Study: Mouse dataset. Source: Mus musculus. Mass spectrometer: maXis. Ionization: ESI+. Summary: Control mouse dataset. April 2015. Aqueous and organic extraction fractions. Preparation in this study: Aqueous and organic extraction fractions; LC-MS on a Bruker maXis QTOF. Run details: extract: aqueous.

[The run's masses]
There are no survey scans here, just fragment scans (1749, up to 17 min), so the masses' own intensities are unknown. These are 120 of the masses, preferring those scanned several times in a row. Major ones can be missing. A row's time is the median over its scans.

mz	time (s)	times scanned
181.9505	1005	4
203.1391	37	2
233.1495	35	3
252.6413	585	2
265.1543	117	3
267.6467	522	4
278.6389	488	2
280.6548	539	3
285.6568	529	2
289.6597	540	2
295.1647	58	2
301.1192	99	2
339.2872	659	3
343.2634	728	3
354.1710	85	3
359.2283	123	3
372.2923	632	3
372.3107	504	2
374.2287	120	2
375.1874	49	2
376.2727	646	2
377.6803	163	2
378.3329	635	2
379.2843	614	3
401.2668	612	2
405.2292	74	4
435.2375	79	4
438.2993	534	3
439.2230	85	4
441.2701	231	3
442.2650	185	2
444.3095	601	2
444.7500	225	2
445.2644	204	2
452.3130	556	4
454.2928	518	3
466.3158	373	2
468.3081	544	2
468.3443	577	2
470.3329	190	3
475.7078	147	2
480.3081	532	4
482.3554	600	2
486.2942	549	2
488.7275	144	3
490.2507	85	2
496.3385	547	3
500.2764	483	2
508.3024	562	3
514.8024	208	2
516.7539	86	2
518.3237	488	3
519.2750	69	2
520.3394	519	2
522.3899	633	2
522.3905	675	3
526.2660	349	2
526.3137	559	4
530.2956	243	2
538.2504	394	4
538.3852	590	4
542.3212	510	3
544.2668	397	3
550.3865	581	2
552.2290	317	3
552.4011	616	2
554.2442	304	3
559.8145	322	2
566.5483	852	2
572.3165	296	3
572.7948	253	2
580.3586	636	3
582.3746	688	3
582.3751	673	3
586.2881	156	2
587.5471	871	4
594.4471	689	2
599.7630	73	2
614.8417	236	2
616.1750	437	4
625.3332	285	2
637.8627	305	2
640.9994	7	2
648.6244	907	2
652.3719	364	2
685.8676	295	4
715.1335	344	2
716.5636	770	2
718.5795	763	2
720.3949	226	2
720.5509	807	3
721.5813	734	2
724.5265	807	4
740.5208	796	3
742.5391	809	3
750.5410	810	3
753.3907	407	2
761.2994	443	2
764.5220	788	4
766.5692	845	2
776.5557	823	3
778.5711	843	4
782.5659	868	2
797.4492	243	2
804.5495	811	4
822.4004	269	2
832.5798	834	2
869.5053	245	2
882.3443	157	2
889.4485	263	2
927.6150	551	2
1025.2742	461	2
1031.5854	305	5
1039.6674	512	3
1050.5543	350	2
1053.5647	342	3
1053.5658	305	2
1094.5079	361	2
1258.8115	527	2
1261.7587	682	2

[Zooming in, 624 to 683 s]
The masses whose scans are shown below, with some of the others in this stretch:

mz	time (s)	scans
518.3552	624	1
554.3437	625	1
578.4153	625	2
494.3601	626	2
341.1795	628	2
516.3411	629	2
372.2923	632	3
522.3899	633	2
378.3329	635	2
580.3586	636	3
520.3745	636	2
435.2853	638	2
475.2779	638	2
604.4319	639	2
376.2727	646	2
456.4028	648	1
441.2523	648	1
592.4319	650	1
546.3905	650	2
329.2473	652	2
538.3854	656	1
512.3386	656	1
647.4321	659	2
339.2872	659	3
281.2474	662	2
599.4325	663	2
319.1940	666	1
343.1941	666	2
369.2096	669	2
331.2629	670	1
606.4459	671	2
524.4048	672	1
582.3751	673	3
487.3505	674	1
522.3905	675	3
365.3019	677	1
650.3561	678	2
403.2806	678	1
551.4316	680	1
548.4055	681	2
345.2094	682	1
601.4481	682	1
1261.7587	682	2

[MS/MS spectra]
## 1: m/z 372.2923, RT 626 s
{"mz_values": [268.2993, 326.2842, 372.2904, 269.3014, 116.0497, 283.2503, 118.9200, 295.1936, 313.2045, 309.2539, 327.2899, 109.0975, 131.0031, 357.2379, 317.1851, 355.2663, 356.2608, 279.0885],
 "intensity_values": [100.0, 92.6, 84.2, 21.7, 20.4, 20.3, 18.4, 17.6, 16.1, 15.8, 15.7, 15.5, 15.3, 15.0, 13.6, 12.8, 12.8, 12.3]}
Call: Best ion formula, uncertain: C21H42NO2S+.

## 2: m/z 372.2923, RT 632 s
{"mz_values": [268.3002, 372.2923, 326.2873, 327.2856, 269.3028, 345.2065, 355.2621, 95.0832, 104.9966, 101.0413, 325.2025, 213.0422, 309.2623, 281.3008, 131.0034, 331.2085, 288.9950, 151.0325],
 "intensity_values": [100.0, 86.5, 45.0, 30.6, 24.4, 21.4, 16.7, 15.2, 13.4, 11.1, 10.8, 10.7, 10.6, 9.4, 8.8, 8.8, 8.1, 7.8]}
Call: Best ion formula, uncertain: C21H42NO2S+. Estimated probability 0.76.

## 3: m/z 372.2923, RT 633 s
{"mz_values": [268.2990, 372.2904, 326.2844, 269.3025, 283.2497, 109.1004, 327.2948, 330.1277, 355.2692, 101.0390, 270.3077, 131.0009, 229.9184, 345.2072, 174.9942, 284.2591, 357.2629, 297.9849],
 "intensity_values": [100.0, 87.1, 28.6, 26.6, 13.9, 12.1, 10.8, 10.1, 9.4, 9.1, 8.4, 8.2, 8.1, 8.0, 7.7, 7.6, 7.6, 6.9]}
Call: Best ion formula, uncertain: C21H42NO2S+. Estimated probability 0.55.

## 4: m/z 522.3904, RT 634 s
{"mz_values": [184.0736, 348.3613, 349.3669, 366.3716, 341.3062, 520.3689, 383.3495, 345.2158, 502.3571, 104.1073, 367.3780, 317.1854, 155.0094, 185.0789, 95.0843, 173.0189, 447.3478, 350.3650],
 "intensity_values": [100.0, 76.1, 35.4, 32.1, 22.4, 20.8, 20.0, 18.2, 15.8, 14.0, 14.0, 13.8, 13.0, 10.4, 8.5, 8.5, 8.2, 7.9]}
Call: Best ion formula, uncertain: C27H57NO6P+. Estimated probability 0.84.

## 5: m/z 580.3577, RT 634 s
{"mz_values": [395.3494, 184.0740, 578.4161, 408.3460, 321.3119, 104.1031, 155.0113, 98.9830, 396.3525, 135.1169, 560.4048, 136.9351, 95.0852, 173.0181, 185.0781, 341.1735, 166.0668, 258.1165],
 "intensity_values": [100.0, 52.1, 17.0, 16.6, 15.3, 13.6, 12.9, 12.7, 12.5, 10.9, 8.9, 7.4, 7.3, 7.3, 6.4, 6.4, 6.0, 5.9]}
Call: Assigned product ions: 408.3460 C25H46NO3+, 395.3494 C25H47O3+, 184.0740 C5H15NO4P+, 135.1169 C10H15+, 98.9830 H4O4P+, 95.0852 C7H11+. Probably LPS 22:1, C28H54NO9P, as [M+H]+. Estimated probability 0.76.

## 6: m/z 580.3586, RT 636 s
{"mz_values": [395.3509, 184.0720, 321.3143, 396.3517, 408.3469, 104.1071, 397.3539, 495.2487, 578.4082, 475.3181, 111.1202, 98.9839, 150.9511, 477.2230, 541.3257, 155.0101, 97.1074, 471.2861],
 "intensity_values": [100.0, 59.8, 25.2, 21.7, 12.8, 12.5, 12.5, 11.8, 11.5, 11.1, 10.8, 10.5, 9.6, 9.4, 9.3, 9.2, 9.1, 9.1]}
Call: Peaks explained: 475.3181 C25H48O6P+, 408.3469 C25H46NO3+, 395.3509 C25H47O3+, 321.3143 C22H41O+, 184.0720 C5H15NO4P+, 104.1071 C5H14NO+. Tentatively the lipid LPS 22:1 (C28H54NO9P, [M+H]+). Estimated probability 0.59.

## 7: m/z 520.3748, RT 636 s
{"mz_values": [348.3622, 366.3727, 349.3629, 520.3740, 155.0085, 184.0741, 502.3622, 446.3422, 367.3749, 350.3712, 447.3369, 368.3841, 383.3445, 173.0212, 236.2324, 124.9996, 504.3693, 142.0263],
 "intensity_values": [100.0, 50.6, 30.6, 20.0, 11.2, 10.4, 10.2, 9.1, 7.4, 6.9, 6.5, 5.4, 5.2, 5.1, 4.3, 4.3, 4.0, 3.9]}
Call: Assigned product ions: 502.3622 C27H53NO5P+, 366.3727 C24H48NO+, 348.3622 C24H46N+, 173.0212 C3H10O6P+. Probably LPE O-22:2, C27H54NO6P, as [M+H]+. Estimated probability 0.85.

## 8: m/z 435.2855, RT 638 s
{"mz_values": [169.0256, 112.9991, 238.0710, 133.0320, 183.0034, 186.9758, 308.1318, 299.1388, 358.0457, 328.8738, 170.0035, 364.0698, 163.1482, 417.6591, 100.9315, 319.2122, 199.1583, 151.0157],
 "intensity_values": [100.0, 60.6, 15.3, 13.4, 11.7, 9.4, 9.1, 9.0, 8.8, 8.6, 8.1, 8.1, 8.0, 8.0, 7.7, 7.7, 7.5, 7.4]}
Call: Best ion formula, uncertain: C22H44O6P+. Estimated probability 0.55.
Chance of each structure: (4-octadecanoyloxy-3-oxobutyl)phosphonic acid, CCCCCCCCCCCCCCCCCC(=O)OCC(=O)CCP(=O)(O)O as [M+H]+ 0.10; CCC(=O)CCCCCCCCCCCCCCCOC1COP(=O)(O)CC1O as [M+H]+ 0.06; CCC(=O)CCCCCCCCCCCCCCCOC1CP(=O)(O)OCC1O as [M+H]+ 0.04; CCCCCCCCCCCCCCCCCC(=O)OCC(O)COP(=O)(O)OC as [M+H-H2O]+ 0.03; not listed 0.77

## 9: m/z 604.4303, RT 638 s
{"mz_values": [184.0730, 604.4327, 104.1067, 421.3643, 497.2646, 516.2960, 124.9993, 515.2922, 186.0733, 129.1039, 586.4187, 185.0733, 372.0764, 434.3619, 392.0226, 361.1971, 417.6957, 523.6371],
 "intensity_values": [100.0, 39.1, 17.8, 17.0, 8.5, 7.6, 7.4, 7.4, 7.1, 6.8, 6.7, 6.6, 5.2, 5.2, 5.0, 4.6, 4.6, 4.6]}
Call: Assigned ions: 421.3643 C27H49O3+, 184.0730 C5H15NO4P+, 104.1067 C5H14NO+. LPC 24:2, C32H62NO7P, [M+H]+; lysophosphatidylcholine by its class-specific fragments.

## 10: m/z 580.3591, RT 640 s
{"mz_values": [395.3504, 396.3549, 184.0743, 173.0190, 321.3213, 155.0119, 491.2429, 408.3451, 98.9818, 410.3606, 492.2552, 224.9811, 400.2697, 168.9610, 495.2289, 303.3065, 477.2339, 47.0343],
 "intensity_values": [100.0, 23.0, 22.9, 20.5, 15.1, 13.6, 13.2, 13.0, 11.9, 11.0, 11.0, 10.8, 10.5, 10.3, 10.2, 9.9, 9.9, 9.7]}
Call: Tentatively the lipid LPS 22:1 (C28H54NO9P, [M+H]+). Estimated probability 0.59.

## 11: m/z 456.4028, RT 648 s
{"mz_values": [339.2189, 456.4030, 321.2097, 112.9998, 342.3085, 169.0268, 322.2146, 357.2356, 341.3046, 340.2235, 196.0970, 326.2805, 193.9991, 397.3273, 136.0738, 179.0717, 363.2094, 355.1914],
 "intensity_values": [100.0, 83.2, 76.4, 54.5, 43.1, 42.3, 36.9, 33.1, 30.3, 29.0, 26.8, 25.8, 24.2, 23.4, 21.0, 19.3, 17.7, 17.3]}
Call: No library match. No confident formula. Mass differences fit C3H9N to 397.3273.

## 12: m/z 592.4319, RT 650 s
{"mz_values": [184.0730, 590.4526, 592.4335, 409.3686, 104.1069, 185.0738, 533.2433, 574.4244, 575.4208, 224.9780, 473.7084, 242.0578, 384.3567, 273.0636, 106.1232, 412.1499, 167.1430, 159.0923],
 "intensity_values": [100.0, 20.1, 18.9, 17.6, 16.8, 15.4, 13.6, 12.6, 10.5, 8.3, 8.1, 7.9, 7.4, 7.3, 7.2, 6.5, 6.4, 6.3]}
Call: lysophosphatidylcholine; LPC 23:1; C31H62NO7P; [M+H]+. The chain is known only by its carbons and double bonds.

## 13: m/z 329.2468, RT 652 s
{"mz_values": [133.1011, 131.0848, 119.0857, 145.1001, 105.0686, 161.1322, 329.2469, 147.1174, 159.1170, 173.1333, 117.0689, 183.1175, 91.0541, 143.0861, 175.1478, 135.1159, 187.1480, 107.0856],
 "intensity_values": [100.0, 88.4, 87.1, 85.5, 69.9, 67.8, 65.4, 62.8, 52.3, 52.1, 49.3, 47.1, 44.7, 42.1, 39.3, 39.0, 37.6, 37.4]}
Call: Ion formula C22H33O2+; adduct and structure open. Estimated probability 1.00.

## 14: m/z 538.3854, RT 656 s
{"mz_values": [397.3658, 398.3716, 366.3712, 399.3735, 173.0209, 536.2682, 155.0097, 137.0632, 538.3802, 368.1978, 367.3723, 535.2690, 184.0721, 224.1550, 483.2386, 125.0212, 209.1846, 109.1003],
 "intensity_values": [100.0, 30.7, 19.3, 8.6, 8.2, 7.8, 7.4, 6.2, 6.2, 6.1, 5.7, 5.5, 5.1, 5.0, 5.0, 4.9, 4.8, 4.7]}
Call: Assigned ions: 397.3658 C25H49O3+, 366.3712 C24H48NO+, 173.0209 C3H10O6P+. Ion formula C27H57NO7P+; adduct and structure open. Estimated probability 0.92.

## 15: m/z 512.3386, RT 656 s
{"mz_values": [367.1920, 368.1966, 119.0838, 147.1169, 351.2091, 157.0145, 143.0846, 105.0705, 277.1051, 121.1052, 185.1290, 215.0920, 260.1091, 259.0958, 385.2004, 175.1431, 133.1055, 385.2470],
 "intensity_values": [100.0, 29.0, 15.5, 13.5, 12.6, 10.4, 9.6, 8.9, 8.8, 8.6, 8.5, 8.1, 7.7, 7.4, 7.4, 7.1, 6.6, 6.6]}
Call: Best ion formula, uncertain: C28H50NO5S+. This scan alone may not settle the call. Estimated probability 0.72.

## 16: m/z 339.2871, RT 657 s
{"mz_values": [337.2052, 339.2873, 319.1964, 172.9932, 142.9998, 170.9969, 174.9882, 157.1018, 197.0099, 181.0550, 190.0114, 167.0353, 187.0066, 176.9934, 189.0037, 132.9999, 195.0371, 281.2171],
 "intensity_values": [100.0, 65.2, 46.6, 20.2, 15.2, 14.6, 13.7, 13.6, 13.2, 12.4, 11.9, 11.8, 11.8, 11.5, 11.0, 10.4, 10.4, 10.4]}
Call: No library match. No confident formula.

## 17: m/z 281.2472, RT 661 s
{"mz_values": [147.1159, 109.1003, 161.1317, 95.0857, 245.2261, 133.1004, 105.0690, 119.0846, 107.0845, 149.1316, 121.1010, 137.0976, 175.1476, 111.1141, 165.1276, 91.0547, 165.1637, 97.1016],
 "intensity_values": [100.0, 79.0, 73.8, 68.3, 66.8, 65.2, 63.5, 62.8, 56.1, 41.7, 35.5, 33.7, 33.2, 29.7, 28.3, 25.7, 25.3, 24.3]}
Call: Assigned product ions: 147.1159 C11H15+, 109.1003 C8H13+. Ion formula C18H33O2+; adduct and structure open. Estimated probability 1.00.

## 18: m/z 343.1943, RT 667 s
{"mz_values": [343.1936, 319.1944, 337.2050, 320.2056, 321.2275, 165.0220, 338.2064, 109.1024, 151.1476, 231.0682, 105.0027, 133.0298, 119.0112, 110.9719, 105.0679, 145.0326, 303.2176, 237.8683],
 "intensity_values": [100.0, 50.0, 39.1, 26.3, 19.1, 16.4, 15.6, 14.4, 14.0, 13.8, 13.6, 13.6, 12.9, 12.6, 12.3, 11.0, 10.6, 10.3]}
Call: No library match. No confident formula. Low-mass fragments fit 151.1476 C11H19+.

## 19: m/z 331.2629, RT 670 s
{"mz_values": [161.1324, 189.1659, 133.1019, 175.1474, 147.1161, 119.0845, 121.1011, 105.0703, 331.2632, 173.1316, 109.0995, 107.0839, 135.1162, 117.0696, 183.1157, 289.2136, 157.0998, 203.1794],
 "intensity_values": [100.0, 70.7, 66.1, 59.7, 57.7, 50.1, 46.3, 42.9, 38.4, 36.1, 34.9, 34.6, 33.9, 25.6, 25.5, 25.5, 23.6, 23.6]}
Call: Ion formula C22H35O2+; adduct and structure open. Estimated probability 1.00.

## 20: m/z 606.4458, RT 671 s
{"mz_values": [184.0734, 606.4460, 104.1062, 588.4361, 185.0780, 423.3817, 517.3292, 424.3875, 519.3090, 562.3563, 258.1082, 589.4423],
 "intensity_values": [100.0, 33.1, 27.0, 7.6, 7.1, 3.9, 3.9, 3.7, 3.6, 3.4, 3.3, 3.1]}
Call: Assigned ions: 184.0734 C5H15NO4P+, 104.1062 C5H14NO+. LPC 24:1, C32H64NO7P, [M+H]+; lysophosphatidylcholine by its class-specific fragments.

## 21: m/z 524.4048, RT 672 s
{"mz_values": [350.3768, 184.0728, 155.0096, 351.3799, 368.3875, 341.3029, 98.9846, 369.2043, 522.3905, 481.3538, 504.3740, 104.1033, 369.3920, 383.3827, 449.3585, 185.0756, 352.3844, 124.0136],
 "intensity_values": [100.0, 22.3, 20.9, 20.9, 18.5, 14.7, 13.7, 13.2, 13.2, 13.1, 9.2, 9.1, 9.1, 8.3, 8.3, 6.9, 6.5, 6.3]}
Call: Best ion formula, uncertain: C27H59NO6P+. Estimated probability 0.66. Class: Glycerophospholipids.

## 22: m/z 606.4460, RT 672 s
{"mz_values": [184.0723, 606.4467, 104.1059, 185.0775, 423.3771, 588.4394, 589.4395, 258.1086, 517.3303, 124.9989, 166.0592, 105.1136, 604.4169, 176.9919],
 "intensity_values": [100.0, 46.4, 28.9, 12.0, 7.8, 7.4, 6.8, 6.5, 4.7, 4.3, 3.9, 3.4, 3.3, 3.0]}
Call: Assigned product ions: 588.4394 C32H63NO6P+, 184.0723 C5H15NO4P+, 104.1059 C5H14NO+. Level 3: LPC 24:1 | C32H64NO7P | [M+H]+.

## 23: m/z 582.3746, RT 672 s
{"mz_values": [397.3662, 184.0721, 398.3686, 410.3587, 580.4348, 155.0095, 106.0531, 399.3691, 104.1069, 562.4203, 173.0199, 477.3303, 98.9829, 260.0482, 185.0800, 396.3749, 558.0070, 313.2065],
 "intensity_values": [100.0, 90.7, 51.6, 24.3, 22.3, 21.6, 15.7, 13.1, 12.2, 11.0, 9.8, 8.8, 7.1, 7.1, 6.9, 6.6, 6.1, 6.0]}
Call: Fragments: 397.3662 C25H49O3+, 184.0721 C5H15NO4P+, 155.0095 C3H8O5P+. Tentatively the lipid LPS 22:0 (C28H56NO9P, [M+H]+). Estimated probability 0.67.

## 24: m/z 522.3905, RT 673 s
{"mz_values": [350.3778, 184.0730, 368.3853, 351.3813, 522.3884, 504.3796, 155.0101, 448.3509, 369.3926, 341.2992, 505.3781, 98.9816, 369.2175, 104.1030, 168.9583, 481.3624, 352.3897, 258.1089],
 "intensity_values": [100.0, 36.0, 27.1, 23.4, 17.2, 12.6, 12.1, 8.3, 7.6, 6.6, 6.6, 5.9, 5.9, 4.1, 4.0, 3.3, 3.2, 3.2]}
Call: Tentatively the lipid LPE O-22:1 (C27H56NO6P, [M+H]+). This scan alone may not settle the call. Estimated probability 0.55.

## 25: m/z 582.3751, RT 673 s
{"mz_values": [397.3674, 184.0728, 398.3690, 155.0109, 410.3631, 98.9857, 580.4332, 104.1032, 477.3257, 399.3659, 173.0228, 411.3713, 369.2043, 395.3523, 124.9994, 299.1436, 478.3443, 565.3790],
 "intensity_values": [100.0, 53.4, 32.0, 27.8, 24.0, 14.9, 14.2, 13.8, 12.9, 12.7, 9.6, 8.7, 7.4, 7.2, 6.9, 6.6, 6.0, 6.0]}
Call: Tentatively the lipid LPS 22:0 (C28H56NO9P, [M+H]+). Estimated probability 0.65.

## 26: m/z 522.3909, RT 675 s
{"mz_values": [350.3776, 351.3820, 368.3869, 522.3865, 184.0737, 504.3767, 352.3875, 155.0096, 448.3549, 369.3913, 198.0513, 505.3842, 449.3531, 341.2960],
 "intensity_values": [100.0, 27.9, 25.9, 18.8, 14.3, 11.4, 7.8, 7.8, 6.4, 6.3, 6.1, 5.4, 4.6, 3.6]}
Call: Tentatively the lipid LPE O-22:1 (C27H56NO6P, [M+H]+). Estimated probability 0.84.

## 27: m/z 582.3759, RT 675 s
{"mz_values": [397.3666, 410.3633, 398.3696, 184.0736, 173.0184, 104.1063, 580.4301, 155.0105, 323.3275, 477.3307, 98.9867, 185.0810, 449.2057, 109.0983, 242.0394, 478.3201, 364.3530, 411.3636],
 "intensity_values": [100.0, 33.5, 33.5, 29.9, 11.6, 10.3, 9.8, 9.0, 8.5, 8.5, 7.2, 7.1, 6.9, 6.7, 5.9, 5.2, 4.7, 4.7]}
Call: Probably LPS 22:0, C28H56NO9P, as [M+H]+. Estimated probability 0.79.

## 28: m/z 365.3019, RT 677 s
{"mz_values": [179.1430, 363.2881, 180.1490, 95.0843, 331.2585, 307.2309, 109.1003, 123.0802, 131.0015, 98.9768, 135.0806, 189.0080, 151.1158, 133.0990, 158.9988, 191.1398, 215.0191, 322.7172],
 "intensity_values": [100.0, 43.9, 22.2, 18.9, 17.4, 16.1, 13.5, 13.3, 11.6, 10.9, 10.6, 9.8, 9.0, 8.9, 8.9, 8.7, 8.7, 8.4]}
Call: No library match. Tentative formulas, best first: C23H41O3+, score 0.18. Low-mass fragments fit 135.0806 C9H11O+, 109.1003 C8H13+.

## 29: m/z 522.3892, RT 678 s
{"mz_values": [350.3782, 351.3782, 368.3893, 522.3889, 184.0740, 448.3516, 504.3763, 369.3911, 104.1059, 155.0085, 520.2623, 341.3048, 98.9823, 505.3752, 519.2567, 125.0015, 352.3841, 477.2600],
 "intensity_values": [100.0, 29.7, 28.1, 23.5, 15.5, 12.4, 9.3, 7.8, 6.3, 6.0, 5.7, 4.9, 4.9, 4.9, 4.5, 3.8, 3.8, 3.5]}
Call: Assigned ions: 448.3516 C24H51NO4P+, 368.3893 C24H50NO+, 350.3782 C24H48N+, 184.0740 C5H15NO4P+. Tentatively the lipid LPE O-22:1 (C27H56NO6P, [M+H]+). Estimated probability 0.83.

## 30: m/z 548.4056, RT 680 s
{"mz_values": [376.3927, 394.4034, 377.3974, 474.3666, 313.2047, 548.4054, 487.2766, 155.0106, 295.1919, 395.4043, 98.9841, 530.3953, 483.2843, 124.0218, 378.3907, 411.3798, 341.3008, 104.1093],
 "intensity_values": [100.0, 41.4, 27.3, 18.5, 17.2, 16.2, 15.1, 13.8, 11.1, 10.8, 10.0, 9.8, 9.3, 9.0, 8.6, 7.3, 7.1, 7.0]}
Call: Probably LPE O-24:2, C29H58NO6P, as [M+H]+. This scan alone may not settle the call. Estimated probability 0.76.

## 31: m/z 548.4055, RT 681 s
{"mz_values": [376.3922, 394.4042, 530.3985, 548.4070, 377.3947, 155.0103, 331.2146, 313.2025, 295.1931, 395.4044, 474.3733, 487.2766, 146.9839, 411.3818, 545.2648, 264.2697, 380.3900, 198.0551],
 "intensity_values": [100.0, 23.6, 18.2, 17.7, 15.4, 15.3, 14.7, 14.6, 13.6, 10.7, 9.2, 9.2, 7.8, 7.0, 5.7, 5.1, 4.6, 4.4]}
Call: Assigned ions: 530.3985 C29H57NO5P+, 411.3818 C26H51O3+, 394.4042 C26H52NO+, 376.3922 C26H50N+, 155.0103 C3H8O5P+, 146.9839 C4H4O4P+. Probably LPE O-24:2, C29H58NO6P, as [M+H]+. Estimated probability 0.76.

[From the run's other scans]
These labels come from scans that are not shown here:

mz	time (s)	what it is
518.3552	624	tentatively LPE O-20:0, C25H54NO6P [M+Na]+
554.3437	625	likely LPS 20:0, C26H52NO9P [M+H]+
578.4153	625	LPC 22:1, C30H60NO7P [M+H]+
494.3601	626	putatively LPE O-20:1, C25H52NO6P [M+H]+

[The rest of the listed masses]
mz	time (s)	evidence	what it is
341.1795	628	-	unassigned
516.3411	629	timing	probably [M+Na]+ of the molecule that gives 494.3601 (putatively LPE O-20:1)
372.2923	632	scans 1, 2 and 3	tentatively C21H42NO2S+
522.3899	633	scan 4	tentatively C27H57NO6P+
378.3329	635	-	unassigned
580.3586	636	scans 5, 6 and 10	likely LPS 22:1, C28H54NO9P [M+H]+
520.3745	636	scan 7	likely LPE O-22:2, C27H54NO6P [M+H]+
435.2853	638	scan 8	tentatively C22H44O6P+
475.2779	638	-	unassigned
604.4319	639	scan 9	LPC 24:2, C32H62NO7P [M+H]+
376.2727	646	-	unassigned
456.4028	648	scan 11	unassigned
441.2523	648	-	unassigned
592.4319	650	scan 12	LPC 23:1, C31H62NO7P [M+H]+
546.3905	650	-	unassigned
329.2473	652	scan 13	C22H33O2+
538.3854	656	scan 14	C27H57NO7P+
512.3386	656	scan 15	tentatively C28H50NO5S+
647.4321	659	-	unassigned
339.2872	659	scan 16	unassigned
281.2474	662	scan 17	C18H33O2+
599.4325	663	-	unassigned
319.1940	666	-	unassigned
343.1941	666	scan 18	unassigned
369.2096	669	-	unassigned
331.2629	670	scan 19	C22H35O2+
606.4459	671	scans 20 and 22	LPC 24:1, C32H64NO7P [M+H]+
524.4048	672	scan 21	tentatively C27H59NO6P+
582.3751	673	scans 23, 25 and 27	likely LPS 22:0, C28H56NO9P [M+H]+
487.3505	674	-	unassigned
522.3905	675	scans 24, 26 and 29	tentatively LPE O-22:1, C27H56NO6P [M+H]+
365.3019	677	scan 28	unassigned
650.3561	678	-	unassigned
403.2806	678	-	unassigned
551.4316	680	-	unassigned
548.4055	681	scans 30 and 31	likely LPE O-24:2, C29H58NO6P [M+H]+
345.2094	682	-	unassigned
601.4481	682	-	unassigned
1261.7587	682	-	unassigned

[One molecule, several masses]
- At 626 s, 2 masses probably come from one molecule, putatively LPE O-20:1 (C25H52NO6P): 494.3601 [M+H]+ and 516.3411 [M+Na]+.